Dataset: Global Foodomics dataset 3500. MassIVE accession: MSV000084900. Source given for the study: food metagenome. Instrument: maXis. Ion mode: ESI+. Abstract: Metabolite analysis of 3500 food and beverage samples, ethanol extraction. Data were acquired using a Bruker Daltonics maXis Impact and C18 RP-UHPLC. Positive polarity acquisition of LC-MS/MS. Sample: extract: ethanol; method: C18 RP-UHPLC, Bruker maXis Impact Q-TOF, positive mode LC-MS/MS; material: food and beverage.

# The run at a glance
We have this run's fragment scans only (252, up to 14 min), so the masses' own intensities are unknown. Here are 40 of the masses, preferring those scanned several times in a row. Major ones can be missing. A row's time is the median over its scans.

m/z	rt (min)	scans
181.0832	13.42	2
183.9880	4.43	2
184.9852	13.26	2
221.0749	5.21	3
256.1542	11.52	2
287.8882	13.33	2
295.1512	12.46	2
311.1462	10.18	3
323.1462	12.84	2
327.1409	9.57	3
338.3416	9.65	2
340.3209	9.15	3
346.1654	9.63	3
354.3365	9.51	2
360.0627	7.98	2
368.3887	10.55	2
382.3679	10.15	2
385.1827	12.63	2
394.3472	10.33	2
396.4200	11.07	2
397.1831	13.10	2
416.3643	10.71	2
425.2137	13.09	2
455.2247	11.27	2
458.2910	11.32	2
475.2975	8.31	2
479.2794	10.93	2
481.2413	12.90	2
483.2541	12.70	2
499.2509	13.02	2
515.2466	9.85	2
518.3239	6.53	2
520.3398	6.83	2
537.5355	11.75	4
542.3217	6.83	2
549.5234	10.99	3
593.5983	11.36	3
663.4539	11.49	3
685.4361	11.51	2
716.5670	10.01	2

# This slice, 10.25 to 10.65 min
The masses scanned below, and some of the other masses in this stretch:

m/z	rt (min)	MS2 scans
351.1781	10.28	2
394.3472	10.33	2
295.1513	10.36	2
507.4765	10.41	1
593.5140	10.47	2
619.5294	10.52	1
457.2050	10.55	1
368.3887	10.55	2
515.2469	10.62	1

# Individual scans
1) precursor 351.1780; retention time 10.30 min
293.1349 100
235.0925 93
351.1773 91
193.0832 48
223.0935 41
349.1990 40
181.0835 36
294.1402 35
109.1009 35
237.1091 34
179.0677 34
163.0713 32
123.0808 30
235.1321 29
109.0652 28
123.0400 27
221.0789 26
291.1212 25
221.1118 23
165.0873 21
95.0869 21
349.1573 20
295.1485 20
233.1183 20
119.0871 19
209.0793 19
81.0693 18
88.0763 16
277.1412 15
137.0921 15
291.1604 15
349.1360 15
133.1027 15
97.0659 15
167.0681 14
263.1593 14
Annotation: Likely formula C17H28O6 ([M+Na]+, ion C17H28NaO6+).

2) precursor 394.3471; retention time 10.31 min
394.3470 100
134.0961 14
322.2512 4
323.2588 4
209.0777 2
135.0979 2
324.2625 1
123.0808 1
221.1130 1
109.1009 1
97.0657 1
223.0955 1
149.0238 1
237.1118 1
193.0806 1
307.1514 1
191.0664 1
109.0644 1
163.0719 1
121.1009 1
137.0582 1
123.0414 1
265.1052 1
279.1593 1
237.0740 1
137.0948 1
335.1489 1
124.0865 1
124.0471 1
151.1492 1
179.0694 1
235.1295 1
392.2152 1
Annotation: [M+H]+ of C28H43N; best candidate, uncertain: DODPA, CC(C)(C)CC(C)(C)c1ccc(Nc2ccc(C(C)(C)CC(C)(C)C)cc2)cc1. Class: Benzene and substituted derivatives.
Ranked candidates for C28H43N [M+H]+: DODPA, CC(C)(C)CC(C)(C)c1ccc(Nc2ccc(C(C)(C)CC(C)(C)C)cc2)cc1 (67%) | CCCCCC(C)(C)c1ccc(Nc2ccc(C(C)(C)CCCCC)cc2)cc1 (5%) | something else (28%)

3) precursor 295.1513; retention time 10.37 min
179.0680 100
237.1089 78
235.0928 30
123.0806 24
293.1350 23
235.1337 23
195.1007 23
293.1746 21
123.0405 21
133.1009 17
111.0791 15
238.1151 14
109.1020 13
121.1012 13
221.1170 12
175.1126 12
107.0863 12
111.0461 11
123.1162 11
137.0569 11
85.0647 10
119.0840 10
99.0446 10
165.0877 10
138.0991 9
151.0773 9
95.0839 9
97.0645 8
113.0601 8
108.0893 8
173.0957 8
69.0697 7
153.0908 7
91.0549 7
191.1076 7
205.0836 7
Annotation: Best ion formula, uncertain: C12H19N6O3+. The call may need more than this one scan.
Ranked candidates for C12H18N6O3 [M+H]+: Puromycin aminonucleoside, CN(C)c1ncnc2c1ncn2C1OC(CO)C(N)C1O (52%) | CN(C)c1ncnc2c1ncn2C1OC(CO)C(O)C1N (3%) | something else (45%)

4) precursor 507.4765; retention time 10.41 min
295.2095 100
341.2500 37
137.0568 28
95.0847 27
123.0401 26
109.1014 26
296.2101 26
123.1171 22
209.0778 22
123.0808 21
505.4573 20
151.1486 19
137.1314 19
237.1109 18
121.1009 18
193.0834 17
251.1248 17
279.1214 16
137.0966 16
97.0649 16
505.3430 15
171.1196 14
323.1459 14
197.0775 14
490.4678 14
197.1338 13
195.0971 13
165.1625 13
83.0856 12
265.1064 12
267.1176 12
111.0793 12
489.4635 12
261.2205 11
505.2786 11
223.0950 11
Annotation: Losses from the precursor: H2O to 489.4635. Low-mass fragments fit 151.1486 C11H19+, 137.1314 C10H17+, 123.1171 C9H15+, 109.1014 C8H13+, 95.0847 C7H11+.

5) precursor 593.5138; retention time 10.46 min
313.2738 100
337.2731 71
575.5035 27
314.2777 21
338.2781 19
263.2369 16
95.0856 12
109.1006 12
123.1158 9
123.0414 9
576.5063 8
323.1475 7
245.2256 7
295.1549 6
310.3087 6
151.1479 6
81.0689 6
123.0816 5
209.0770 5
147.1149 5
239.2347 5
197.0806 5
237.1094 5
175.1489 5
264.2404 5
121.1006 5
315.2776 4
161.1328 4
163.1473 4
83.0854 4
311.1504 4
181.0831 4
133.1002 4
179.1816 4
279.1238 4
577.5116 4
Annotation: Best ion formula, uncertain: C37H69O5+.

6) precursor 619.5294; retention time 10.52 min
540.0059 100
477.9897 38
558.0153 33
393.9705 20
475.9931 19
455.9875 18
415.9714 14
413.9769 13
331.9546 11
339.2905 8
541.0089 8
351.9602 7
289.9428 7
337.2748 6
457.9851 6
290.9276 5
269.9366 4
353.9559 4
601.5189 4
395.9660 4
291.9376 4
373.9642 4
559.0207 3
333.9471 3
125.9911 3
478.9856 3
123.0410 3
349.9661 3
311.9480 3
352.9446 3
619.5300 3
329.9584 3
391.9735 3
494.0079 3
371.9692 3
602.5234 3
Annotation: Best ion formula, uncertain: C39H71O5+. Much of the strong signal is not assigned to this ion.

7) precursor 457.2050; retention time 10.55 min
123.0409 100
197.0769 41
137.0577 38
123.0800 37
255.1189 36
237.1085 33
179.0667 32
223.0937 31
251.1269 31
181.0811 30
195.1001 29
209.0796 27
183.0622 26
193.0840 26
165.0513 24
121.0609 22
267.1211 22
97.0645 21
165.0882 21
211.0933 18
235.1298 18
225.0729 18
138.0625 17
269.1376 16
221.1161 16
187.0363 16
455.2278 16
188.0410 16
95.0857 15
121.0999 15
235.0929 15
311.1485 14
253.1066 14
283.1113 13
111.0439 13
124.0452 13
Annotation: Likely formula C20H34O10 ([M+Na]+, ion C20H34NaO10+). A better scan would help confirm this.

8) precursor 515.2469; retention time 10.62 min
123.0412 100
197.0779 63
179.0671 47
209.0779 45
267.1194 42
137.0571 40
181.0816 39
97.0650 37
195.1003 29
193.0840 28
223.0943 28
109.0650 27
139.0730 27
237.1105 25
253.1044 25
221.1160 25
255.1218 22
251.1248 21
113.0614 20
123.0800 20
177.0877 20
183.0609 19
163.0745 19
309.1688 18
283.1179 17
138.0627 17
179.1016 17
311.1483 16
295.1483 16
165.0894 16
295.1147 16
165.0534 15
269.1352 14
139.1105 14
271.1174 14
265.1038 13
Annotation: Best ion formula, uncertain: C23H40NaO11+. A better scan would help confirm this.

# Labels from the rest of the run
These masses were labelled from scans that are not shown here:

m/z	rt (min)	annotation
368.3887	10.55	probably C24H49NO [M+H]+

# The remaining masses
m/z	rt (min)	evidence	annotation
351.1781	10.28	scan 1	probably C17H28O6 [M+Na]+
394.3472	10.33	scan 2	tentatively DODPA, C28H43N [M+H]+, usually a lab contaminant
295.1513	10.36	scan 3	tentatively C12H19N6O3+
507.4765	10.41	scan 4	unassigned
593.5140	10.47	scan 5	tentatively C37H69O5+
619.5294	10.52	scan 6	tentatively C39H71O5+ (the spectrum may be mixed)
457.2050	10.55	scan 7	probably C20H34O10 [M+Na]+
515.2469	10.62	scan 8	tentatively C23H40NaO11+